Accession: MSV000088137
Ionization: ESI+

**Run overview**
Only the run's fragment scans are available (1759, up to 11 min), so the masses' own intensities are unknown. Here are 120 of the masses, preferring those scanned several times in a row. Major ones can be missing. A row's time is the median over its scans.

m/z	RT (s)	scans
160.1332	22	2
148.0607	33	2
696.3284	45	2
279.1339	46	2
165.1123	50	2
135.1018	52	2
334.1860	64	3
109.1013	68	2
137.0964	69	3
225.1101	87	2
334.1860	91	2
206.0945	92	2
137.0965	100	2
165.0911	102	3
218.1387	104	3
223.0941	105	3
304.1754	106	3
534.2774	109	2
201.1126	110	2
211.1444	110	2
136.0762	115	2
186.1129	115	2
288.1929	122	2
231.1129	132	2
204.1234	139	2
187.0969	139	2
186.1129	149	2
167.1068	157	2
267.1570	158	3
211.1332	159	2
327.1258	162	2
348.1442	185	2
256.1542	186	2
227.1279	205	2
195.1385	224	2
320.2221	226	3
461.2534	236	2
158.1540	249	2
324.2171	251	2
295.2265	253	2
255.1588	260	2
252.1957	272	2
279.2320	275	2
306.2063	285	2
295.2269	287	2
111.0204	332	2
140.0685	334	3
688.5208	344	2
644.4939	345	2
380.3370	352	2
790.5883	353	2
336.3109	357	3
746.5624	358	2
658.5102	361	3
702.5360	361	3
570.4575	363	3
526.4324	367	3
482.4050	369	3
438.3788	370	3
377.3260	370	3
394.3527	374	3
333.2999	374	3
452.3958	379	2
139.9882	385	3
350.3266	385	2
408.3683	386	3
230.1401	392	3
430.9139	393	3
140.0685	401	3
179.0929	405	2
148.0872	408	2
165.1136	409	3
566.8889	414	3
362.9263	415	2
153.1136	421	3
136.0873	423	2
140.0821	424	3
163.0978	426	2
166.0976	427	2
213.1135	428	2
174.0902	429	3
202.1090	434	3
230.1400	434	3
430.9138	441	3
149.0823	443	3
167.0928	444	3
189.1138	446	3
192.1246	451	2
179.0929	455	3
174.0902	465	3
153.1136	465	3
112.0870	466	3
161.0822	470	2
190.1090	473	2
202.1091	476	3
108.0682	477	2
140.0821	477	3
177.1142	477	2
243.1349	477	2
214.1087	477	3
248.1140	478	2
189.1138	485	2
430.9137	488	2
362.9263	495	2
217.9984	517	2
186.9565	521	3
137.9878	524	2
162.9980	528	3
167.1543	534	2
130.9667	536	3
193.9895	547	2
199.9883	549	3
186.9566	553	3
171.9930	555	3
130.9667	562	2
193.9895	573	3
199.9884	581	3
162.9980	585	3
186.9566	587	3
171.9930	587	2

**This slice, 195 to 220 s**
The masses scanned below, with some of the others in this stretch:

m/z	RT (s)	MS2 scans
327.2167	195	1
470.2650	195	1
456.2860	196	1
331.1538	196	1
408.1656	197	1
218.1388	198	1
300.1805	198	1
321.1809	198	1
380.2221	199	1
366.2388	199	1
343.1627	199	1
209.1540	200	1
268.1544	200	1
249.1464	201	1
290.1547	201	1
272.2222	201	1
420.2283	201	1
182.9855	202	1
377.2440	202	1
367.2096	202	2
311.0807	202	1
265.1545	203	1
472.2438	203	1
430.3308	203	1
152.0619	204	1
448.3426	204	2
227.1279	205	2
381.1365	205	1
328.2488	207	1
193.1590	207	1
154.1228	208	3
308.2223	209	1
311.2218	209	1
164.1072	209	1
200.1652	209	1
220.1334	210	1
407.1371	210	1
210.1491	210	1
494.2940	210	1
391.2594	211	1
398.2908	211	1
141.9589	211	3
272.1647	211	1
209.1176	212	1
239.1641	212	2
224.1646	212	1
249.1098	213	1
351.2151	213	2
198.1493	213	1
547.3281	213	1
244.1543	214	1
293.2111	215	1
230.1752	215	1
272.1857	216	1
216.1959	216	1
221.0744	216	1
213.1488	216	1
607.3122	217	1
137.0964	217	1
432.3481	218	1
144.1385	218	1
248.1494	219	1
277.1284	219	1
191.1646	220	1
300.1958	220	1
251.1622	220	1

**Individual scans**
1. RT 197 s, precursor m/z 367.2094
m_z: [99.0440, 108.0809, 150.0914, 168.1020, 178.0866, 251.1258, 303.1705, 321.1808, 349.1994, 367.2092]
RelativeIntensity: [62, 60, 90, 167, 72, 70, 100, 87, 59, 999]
Ion formula probably C18H32NaO6+.

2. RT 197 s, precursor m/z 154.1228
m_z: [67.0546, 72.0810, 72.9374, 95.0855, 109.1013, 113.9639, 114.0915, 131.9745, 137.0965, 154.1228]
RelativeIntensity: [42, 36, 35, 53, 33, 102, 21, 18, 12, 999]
Ion formula probably C9H16NO+.
Assigned peaks: 67.0546 C5H7+ (C4H9NO lost); 72.0810 C4H10N+ (C5H6O lost); 95.0855 C7H11+ (C2H5NO lost); 109.1013 C8H13+ (CH3NO lost); 114.0915 C6H12NO+ (C3H4 lost); 137.0965 C9H13O+ (NH3 lost); 154.1228 C9H16NO+ (precursor)

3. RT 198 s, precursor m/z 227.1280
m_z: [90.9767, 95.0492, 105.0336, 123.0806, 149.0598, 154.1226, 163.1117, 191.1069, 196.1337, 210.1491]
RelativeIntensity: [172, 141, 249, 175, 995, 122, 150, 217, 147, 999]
Composition C12H19O4+; not identified further. May be an in-source fragment.
Assigned peaks: 95.0492 C6H7O+ (C6H12O3 lost); 105.0336 C7H5O+; 123.0806 C8H11O+ (C4H8O3 lost); 149.0598 C9H9O2+; 163.1117 C11H15O+ (CH2O2 + H2O lost); 191.1069 C12H15O2+ (2 H2O lost)

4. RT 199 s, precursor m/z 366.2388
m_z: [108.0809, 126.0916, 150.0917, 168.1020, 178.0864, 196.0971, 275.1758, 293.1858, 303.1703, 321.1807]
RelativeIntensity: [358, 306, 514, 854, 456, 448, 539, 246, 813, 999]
Losses from the precursor: C2H7N to 321.1807, C3H9NO2 to 275.1758. Candidate ion formulas, none certain: C19H32N3O4+, score 0.74. The first would be C19H31N3O4 as [M+H]+. Under C19H32N3O4+: assigned ions: 321.1807 C17H25N2O4+, 303.1703 C17H23N2O3+, 293.1858 C16H25N2O3+, 275.1758 C16H23N2O2+, 196.0971 C10H14NO3+, 178.0864 C10H12NO2+, 168.1020 C9H14NO2+, 150.0917 C9H12NO+, 126.0916 C7H12NO+, 108.0809 C7H10N+. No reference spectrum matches.

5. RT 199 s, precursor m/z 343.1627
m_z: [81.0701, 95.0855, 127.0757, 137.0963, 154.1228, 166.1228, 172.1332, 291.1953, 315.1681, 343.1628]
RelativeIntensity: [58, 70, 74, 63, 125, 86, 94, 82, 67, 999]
Ion formula probably C17H24N2NaO4+. This scan alone may not settle the call.
Assigned peaks: 81.0701 C6H9+; 95.0855 C7H11+; 127.0757 C7H11O2+; 137.0963 C9H13O+; 154.1228 C9H16NO+ (C8H8NNaO3 lost); 166.1228 C10H16NO+ (C7H8NNaO3 lost); 172.1332 C9H18NO2+ (C8H6NNaO2 lost); 315.1681 C16H24N2NaO3+ (CO lost); 343.1628 C17H24N2NaO4+ (precursor)

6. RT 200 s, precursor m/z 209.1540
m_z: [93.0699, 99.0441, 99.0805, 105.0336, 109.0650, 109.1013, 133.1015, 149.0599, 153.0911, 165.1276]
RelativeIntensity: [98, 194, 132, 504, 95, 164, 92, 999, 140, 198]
Likely formula C13H20O2 ([M+H]+, ion C13H21O2+).
Assigned peaks: 93.0699 C7H9+ (C6H12O2 lost); 99.0441 C5H7O2+ (C8H14 lost); 99.0805 C6H11O+ (C7H10O lost); 105.0336 C7H5O+; 109.0650 C7H9O+ (C6H12O lost); 109.1013 C8H13+ (C5H8O2 lost); 133.1015 C10H13+ (C3H8O2 lost); 153.0911 C9H13O2+ (C4H8 lost); 165.1276 C11H17O+ (C2H4O lost)

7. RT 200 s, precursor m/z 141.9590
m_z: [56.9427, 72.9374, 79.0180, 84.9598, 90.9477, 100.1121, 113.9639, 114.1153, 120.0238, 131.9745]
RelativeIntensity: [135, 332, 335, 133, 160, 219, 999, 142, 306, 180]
Probably not a sample metabolite as such: iron adduct ion, FeC3H4NO2+.

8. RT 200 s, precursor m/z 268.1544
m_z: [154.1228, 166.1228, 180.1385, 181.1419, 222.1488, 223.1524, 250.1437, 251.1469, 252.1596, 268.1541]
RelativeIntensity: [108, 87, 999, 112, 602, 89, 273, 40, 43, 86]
Likely formula C14H21NO4 ([M+H]+, ion C14H22NO4+). Likely class: Carboxylic acids and derivatives.
Assigned peaks: 154.1228 C9H16NO+ (C5H6O3 lost); 166.1228 C10H16NO+ (C4H6O3 lost); 180.1385 C11H18NO+ (C3H4O3 lost); 222.1488 C13H20NO2+ (CH2O2 lost); 250.1437 C14H20NO3+ (H2O lost); 268.1541 C14H22NO4+ (precursor)

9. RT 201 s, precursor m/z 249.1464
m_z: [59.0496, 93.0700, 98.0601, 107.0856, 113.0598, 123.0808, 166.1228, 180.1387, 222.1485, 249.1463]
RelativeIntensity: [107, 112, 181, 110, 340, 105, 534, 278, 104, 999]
By mass alone: 123.0808 C8H11O+, 113.0598 C6H9O2+, 107.0856 C8H11+, 98.0601 C5H8NO+, 93.0700 C7H9+, 59.0496 C3H7O+. No confident formula. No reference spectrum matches.

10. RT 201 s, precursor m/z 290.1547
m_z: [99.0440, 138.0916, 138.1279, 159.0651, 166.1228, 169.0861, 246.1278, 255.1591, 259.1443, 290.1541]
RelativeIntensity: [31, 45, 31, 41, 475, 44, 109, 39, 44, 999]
By mass alone: 166.1228 C10H16NO+, 138.1279 C9H16N+, 138.0916 C8H12NO+, 99.0440 C5H7O2+. Candidate ion formulas, none certain: C20H20NO+, score 0.20. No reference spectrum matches.

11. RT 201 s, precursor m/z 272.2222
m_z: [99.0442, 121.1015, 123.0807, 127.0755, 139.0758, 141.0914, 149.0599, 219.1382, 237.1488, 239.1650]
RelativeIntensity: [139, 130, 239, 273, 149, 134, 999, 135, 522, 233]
Ion formula probably C15H30NO3+.

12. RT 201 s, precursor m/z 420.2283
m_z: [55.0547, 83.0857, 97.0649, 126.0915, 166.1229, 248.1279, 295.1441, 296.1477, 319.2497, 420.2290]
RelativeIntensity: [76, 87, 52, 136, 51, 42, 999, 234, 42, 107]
Ion formula probably C25H30N3O3+.
Assigned peaks: 55.0547 C4H7+; 83.0857 C6H11+; 97.0649 C6H9O+; 126.0915 C7H12NO+; 166.1229 C10H16NO+; 248.1279 C14H18NO3+ (C11H12N2 lost); 295.1441 C18H19N2O2+ (C7H11NO lost); 420.2290 C25H30N3O3+ (precursor)

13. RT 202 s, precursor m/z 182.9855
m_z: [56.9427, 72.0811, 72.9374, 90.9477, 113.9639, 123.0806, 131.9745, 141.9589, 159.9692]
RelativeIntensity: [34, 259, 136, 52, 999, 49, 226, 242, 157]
Probably not a sample metabolite as such: iron adduct ion, FeC5H7N2O2+.

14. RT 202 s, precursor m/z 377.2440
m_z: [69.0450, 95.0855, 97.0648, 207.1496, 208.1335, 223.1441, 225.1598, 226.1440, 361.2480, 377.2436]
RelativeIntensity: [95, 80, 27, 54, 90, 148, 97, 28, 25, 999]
Composition C21H33N2O4+; not identified further.
Assigned peaks: 69.0450 C3H5N2+; 95.0855 C7H11+; 97.0648 C6H9O+; 207.1496 C12H19N2O+ (C9H14O3 lost); 208.1335 C12H18NO2+ (C9H15NO2 lost); 223.1441 C12H19N2O2+ (C9H14O2 lost); 225.1598 C12H21N2O2+ (C9H12O2 lost); 226.1440 C12H20NO3+ (C9H13NO lost); 377.2436 C21H33N2O4+ (precursor)

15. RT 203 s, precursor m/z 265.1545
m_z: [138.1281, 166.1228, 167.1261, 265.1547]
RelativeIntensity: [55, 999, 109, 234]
Ion formula probably C14H21N2O3+.
Assigned peaks: 138.1281 C9H16N+ (C5H5NO3 lost); 166.1228 C10H16NO+ (C4H5NO2 lost); 265.1547 C14H21N2O3+ (precursor)

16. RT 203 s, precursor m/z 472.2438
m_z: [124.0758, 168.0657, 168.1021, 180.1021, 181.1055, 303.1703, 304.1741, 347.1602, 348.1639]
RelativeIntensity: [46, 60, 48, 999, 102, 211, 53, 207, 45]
Ion formula probably C25H34N3O6+. This scan alone may not settle the call.
Assigned peaks: 124.0758 C7H10NO+; 168.0657 C8H10NO3+; 168.1021 C9H14NO2+; 180.1021 C10H14NO2+; 303.1703 C17H23N2O3+ (C8H11NO3 lost); 347.1602 C18H23N2O5+ (C7H11NO lost)

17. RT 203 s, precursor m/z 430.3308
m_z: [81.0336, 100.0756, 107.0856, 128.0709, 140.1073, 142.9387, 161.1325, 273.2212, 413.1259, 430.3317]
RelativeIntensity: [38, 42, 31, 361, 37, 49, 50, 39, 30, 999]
Likely formula C27H43NO3 ([M+H]+, ion C27H44NO3+).
Assigned peaks: 81.0336 C5H5O+; 100.0756 C5H10NO+; 107.0856 C8H11+; 128.0709 C6H10NO2+; 140.1073 C8H14NO+; 161.1325 C12H17+; 273.2212 C19H29O+ (C8H15NO2 lost); 430.3317 C27H44NO3+ (precursor)

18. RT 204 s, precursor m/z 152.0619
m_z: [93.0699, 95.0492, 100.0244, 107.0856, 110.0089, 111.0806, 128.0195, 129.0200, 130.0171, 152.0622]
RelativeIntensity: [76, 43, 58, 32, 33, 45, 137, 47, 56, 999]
No confident formula. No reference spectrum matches.

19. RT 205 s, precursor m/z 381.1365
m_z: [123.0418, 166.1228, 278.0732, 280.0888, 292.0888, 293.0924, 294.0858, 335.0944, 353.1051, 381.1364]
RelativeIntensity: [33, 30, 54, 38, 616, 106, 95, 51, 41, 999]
Ion formula probably C22H22ClN2O2+.
Candidates for C22H21ClN2O2 [M+H]+, with the chance of each: CCOC(=O)N1CCC(=C2c3ccc(Cl)cc3C=Cc3cccnc32)CC1 (0.44); something else (0.56)
Assigned peaks: 166.1228 C10H16NO+; 278.0732 C18H13ClN+ (C4H9NO2 lost); 280.0888 C18H15ClN+ (C4H7NO2 lost); 292.0888 C19H15ClN+ (C3H7NO2 lost); 335.0944 C20H16ClN2O+ (C2H6O lost); 353.1051 C20H18ClN2O2+ (C2H4 lost); 381.1364 C22H22ClN2O2+ (precursor)

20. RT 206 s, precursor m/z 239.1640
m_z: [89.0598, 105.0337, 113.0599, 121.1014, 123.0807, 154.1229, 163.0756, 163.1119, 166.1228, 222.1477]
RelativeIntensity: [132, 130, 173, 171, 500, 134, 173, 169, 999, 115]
Ion formula probably C14H23O3+.
Candidates for C14H22O3 [M+H]+, with the chance of each: laevinols H, CC(=O)C1C(O)CCC23OC2CCC(C)C13C (0.11); CC1(C)CCCC2(C)OC1=CC(=O)CCC2O (0.07); something else (0.82)
Assigned peaks: 105.0337 C7H5O+; 113.0599 C6H9O2+ (C8H14O lost); 121.1014 C9H13+ (C5H10O3 lost); 123.0807 C8H11O+ (C6H12O2 lost); 163.1119 C11H15O+ (C3H8O2 lost)

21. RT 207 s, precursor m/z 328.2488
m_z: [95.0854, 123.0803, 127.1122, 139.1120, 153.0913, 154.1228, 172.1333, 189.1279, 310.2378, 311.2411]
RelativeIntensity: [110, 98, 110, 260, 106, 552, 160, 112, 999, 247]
Likely formula C18H33NO4 ([M+H]+, ion C18H34NO4+).
Assigned peaks: 95.0854 C7H11+; 123.0803 C8H11O+; 127.1122 C8H15O+; 139.1120 C9H15O+ (C9H19NO3 lost); 153.0913 C9H13O2+ (C9H21NO2 lost); 154.1228 C9H16NO+ (C9H18O3 lost); 172.1333 C9H18NO2+ (C9H16O2 lost); 310.2378 C18H32NO3+ (H2O lost)

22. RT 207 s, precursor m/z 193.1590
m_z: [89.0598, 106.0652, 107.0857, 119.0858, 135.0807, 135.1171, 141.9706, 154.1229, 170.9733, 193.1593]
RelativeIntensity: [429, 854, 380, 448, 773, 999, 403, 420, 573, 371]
By mass alone: 135.1171 C10H15+, 135.0807 C9H11O+, 119.0858 C9H11+, 107.0857 C8H11+. No confident formula. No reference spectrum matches.

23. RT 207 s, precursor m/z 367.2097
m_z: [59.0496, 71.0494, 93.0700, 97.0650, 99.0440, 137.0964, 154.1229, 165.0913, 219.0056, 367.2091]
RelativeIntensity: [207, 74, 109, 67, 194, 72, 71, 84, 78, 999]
By mass alone: 154.1229 C9H16NO+, 137.0964 C9H13O+, 99.0440 C5H7O2+, 97.0650 C6H9O+, 93.0700 C7H9+, 71.0494 C4H7O+, 59.0496 C3H7O+. No confident formula. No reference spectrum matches.

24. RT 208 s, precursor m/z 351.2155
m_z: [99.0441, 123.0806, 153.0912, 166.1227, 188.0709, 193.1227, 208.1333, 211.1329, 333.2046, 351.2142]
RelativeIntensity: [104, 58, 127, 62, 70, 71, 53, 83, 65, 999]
Losses from the precursor: H2O to 333.2046. By mass alone: 166.1227 C10H16NO+, 123.0806 C8H11O+, 99.0441 C5H7O2+. No confident formula. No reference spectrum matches.

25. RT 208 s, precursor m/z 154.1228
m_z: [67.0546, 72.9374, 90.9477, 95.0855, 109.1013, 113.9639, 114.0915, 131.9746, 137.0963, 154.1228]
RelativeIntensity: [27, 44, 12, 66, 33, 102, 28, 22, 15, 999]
Ion formula probably C9H16NO+.
Assigned peaks: 67.0546 C5H7+ (C4H9NO lost); 95.0855 C7H11+ (C2H5NO lost); 109.1013 C8H13+ (CH3NO lost); 114.0915 C6H12NO+ (C3H4 lost); 137.0963 C9H13O+ (NH3 lost); 154.1228 C9H16NO+ (precursor)

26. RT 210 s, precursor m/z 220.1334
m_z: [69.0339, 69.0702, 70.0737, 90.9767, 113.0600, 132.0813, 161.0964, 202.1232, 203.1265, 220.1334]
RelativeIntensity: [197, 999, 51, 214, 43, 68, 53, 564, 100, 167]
Likely formula C13H17NO2 ([M+H]+, ion C13H18NO2+).
Assigned peaks: 69.0339 C4H5O+ (C9H13NO lost); 69.0702 C5H9+ (C8H9NO2 lost); 113.0600 C6H9O2+ (C7H9N lost); 132.0813 C9H10N+ (C4H8O2 lost); 161.0964 C11H13O+ (C2H5NO lost); 202.1232 C13H16NO+ (H2O lost); 220.1334 C13H18NO2+ (precursor)

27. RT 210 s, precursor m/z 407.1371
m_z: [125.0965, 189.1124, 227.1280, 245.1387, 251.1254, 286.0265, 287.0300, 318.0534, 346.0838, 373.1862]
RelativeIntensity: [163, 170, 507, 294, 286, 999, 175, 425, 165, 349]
Ion formula probably C20H24ClN2O5+.
Assigned peaks: 125.0965 C8H13O+; 189.1124 C9H17O4+; 227.1280 C12H19O4+ (C8H5ClN2O lost); 245.1387 C12H21O5+ (C8H3ClN2 lost); 318.0534 C16H13ClNO4+ (C4H11NO lost); 346.0838 C18H17ClNO4+ (C2H7NO lost)

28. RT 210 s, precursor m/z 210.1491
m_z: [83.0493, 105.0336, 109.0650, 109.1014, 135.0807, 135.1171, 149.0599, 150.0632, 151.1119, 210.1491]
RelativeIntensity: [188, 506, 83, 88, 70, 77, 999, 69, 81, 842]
Ion formula probably C12H20NO2+.

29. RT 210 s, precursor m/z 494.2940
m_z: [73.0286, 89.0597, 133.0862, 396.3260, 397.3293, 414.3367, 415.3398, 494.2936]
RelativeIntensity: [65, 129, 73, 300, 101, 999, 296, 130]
Likely formula C27H43NO5S ([M+H]+, ion C27H44NO5S+).
Assigned peaks: 73.0286 C3H5O2+; 396.3260 C27H42NO+ (H2O4S lost); 414.3367 C27H44NO2+ (SO3 lost); 494.2936 C27H44NO5S+ (precursor)

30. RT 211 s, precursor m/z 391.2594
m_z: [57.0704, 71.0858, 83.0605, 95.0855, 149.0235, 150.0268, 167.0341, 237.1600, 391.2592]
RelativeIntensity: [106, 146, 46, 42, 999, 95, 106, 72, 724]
Candidate ion formulas, none certain: C22H35N2O4+, score 0.89. The first would be C22H34N2O4 as [M+H]+. Under C22H35N2O4+: assigned ions: 237.1600 C13H21N2O2+, 167.0341 C8H7O4+, 149.0235 C8H5O3+, 95.0855 C7H11+, 83.0605 C4H7N2+, 71.0858 C5H11+, 57.0704 C4H9+. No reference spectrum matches.

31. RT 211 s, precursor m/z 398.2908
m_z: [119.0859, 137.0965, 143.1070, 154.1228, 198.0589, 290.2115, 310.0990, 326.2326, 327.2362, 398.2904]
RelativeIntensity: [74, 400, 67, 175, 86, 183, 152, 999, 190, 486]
By mass alone: 154.1228 C9H16NO+, 143.1070 C8H15O2+, 137.0965 C9H13O+, 119.0859 C9H11+. Candidate ion formulas, none certain: C22H40NO5+, score 0.38. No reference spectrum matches.

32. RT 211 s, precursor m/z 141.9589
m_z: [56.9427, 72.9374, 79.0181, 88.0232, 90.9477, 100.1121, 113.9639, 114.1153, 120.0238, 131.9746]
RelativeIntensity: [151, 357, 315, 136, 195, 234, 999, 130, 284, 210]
Probably not a sample metabolite as such: iron adduct ion, FeC3H4NO2+.

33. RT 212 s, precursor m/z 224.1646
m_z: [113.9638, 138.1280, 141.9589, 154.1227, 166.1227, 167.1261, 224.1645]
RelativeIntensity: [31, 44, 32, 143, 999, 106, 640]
[M+H]+ of C13H21NO2; best candidate, uncertain: 2-(3-oxobutyl)-2-azaspiro[4.5]decan-3-one, CC(=O)CCN1CC2(CCCCC2)CC1=O.
Candidates for C13H21NO2 [M+H]+, with the chance of each: 2-(3-oxobutyl)-2-azaspiro[4.5]decan-3-one, CC(=O)CCN1CC2(CCCCC2)CC1=O (0.56); something else (0.44)
Assigned peaks: 138.1280 C9H16N+ (C4H6O2 lost); 154.1227 C9H16NO+ (C4H6O lost); 166.1227 C10H16NO+ (C3H6O lost); 224.1645 C13H22NO2+ (precursor)

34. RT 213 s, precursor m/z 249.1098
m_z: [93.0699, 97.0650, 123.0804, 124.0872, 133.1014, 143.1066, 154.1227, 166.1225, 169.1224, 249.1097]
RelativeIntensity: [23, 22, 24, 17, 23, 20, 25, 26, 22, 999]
Likely formula C12H18O4 ([M+Na]+, ion C12H18NaO4+). This scan alone may not settle the call.
Assigned peaks: 93.0699 C7H9+ (C5H9NaO4 lost); 97.0650 C6H9O+ (C6H9NaO3 lost); 123.0804 C8H11O+ (C4H7NaO3 lost); 133.1014 C10H13+ (C2H5NaO4 lost); 143.1066 C8H15O2+ (C4H3NaO2 lost); 169.1224 C10H17O2+ (C2HNaO2 lost); 249.1097 C12H18NaO4+ (precursor)

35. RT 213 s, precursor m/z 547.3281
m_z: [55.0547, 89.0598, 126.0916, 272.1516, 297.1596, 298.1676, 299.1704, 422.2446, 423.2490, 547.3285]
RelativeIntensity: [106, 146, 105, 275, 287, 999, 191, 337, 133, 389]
Likely formula C32H42N4O4 ([M+H]+, ion C32H43N4O4+). This scan alone may not settle the call.
Assigned peaks: 55.0547 C4H7+; 126.0916 C7H12NO+; 272.1516 C16H20N2O2+•; 297.1596 C18H21N2O2+; 298.1676 C18H22N2O2+•; 422.2446 C25H32N3O3+ (C7H11NO lost); 547.3285 C32H43N4O4+ (precursor)

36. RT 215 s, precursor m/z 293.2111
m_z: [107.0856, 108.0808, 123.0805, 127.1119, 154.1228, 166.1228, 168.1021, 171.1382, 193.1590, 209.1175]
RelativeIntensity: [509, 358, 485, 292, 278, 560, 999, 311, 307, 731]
Likely formula C18H28O3 ([M+H]+, ion C18H29O3+).
Assigned peaks: 107.0856 C8H11+ (C10H18O3 lost); 123.0805 C8H11O+ (C10H18O2 lost); 127.1119 C8H15O+ (C10H14O2 lost); 171.1382 C10H19O2+ (C8H10O lost); 193.1590 C13H21O+ (C5H8O2 lost); 209.1175 C12H17O3+ (C6H12 lost)

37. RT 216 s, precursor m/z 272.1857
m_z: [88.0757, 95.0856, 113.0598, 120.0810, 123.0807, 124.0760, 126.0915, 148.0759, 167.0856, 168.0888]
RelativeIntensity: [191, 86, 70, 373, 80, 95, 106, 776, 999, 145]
Ion formula probably C14H26NO4+.
Assigned peaks: 95.0856 C7H11+ (C7H15NO4 lost); 113.0598 C6H9O2+ (C8H17NO2 lost); 123.0807 C8H11O+ (C6H15NO3 lost)

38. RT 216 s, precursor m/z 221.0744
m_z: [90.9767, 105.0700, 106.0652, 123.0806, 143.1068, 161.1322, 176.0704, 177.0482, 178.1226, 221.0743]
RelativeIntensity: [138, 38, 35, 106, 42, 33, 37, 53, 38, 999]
Ion formula probably C11H13N2OS+. The call may need more than this one scan.
Candidates for C11H12N2OS [M+H]+, with the chance of each: 2-(4-Morpholinyl)benzothiazole, c1ccc2sc(N3CCOCC3)nc2c1 (0.27); something else (0.73)
Assigned peaks: 105.0700 C8H9+ (C3H4N2OS lost); 106.0652 C7H8N+ (C4H5NOS lost); 123.0806 C8H11O+ (C3H2N2S lost); 177.0482 C9H9N2S+ (C2H4O lost); 221.0743 C11H13N2OS+ (precursor)

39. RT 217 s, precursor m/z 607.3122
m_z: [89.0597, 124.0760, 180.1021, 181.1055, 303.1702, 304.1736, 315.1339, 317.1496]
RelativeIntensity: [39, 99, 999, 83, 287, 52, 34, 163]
Ion formula probably C33H43N4O7+.
Assigned peaks: 124.0760 C7H10NO+; 180.1021 C10H14NO2+; 303.1702 C17H23N2O3+; 317.1496 C17H21N2O4+

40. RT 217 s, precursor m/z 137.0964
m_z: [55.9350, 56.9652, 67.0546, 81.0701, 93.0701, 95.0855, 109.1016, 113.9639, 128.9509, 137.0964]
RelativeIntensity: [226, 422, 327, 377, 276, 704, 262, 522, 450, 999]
Composition C9H13O+; not identified further.

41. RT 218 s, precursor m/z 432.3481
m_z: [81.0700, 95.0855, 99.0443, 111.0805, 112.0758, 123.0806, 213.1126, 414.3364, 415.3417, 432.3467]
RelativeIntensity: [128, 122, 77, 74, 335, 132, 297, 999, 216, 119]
Likely formula C27H45NO3 ([M+H]+, ion C27H46NO3+).
Candidates for C27H45NO3 [M+H]+, with the chance of each: CC1CNC2C(C)C3C(CC4C5CCC6CC(O)CCC6(C)C5CCC43C)OC2(O)C1 (0.07); Peimine, CC1CCC2N(C1)CC1C3CC4C(CC(O)C5CC(O)CCC54C)C3CCC1C2(C)O (0.05); something else (0.88)
Assigned peaks: 81.0700 C6H9+; 95.0855 C7H11+; 99.0443 C5H7O2+; 111.0805 C7H11O+; 112.0758 C6H10NO+; 123.0806 C8H11O+; 414.3364 C27H44NO2+ (H2O lost); 432.3467 C27H46NO3+ (precursor)

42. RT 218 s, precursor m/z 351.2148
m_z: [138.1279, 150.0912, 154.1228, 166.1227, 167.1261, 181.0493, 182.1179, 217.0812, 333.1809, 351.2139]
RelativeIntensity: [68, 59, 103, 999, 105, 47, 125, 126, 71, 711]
Ion formula probably C18H32NaO5+. This scan alone may not settle the call. Some main peaks are unassigned, so the spectrum may be mixed.

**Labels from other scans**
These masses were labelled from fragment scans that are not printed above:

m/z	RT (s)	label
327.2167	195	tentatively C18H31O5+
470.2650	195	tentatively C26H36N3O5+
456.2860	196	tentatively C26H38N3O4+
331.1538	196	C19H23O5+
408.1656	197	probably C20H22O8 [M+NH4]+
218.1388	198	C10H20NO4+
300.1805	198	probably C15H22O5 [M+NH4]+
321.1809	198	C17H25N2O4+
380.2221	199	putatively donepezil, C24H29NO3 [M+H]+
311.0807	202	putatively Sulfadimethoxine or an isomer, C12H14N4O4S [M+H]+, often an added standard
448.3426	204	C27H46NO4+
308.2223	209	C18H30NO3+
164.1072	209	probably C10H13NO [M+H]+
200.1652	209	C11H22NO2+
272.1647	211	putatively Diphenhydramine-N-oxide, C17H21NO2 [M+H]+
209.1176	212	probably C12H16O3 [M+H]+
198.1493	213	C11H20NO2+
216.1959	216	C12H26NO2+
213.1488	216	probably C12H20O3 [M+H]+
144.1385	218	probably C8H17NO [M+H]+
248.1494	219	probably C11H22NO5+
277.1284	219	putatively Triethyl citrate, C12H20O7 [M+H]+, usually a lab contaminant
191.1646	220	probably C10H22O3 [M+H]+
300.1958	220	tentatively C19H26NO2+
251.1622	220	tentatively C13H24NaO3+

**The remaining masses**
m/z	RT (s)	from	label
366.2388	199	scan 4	unknown
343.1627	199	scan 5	tentatively C17H24N2NaO4+
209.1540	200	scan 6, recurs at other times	probably C13H20O2 [M+H]+ (perhaps background, or a peak's tail)
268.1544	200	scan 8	probably C14H21NO4 [M+H]+
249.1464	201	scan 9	unknown
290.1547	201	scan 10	unknown
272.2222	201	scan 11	tentatively C15H30NO3+
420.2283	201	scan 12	tentatively C25H30N3O3+
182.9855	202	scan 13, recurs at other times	probably an iron adduct ion (perhaps background, or a peak's tail)
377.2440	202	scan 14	C21H33N2O4+
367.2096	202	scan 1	tentatively C18H32NaO6+
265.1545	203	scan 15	tentatively C14H21N2O3+
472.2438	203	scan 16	tentatively C25H34N3O6+
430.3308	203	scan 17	probably C27H43NO3 [M+H]+
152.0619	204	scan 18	unknown
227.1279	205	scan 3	C12H19O4+
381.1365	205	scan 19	tentatively C22H22ClN2O2+
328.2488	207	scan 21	probably C18H33NO4 [M+H]+
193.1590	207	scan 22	unknown
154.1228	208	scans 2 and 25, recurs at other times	tentatively C9H16NO+ (perhaps background, or a peak's tail)
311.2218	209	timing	probably [M+H-NH3]+ of the molecule that gives 328.2488 (C18H33NO4)
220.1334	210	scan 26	probably C13H17NO2 [M+H]+
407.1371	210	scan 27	tentatively C20H24ClN2O5+
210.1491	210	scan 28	tentatively C12H20NO2+
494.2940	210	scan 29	probably C27H43NO5S [M+H]+
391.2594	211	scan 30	unknown
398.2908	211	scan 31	unknown
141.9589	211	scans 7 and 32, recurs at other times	probably an iron adduct ion (perhaps background, or a peak's tail)
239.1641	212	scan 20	tentatively C14H23O3+
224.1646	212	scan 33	tentatively 2-(3-oxobutyl)-2-azaspiro[4.5]decan-3-one, C13H21NO2 [M+H]+
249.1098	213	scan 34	probably C12H18O4 [M+Na]+
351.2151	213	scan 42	tentatively C18H32NaO5+ (the spectrum may be mixed)
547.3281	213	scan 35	probably C32H42N4O4 [M+H]+
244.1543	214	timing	probably [M+NH4]+ of the molecule that gives 249.1098 (C12H18O4)
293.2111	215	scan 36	probably C18H28O3 [M+H]+
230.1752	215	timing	probably [M+NH4]+ of the molecule that gives 213.1488 (C12H20O3)
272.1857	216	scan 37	tentatively C14H26NO4+
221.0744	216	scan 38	tentatively C11H13N2OS+
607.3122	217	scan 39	tentatively C33H43N4O7+
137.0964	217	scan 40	probably C9H13O+
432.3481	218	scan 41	probably C27H45NO3 [M+H]+

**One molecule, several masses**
- At 207 s, 2 masses probably come from one molecule, C18H33NO4: 328.2488 [M+H]+ and 311.2218 [M+H-NH3]+.
- At 213 s, 2 masses probably come from one molecule, C12H18O4: 249.1098 [M+Na]+ and 244.1543 [M+NH4]+.
- At 216 s, 2 masses probably come from one molecule, C12H20O3: 213.1488 [M+H]+ and 230.1752 [M+NH4]+.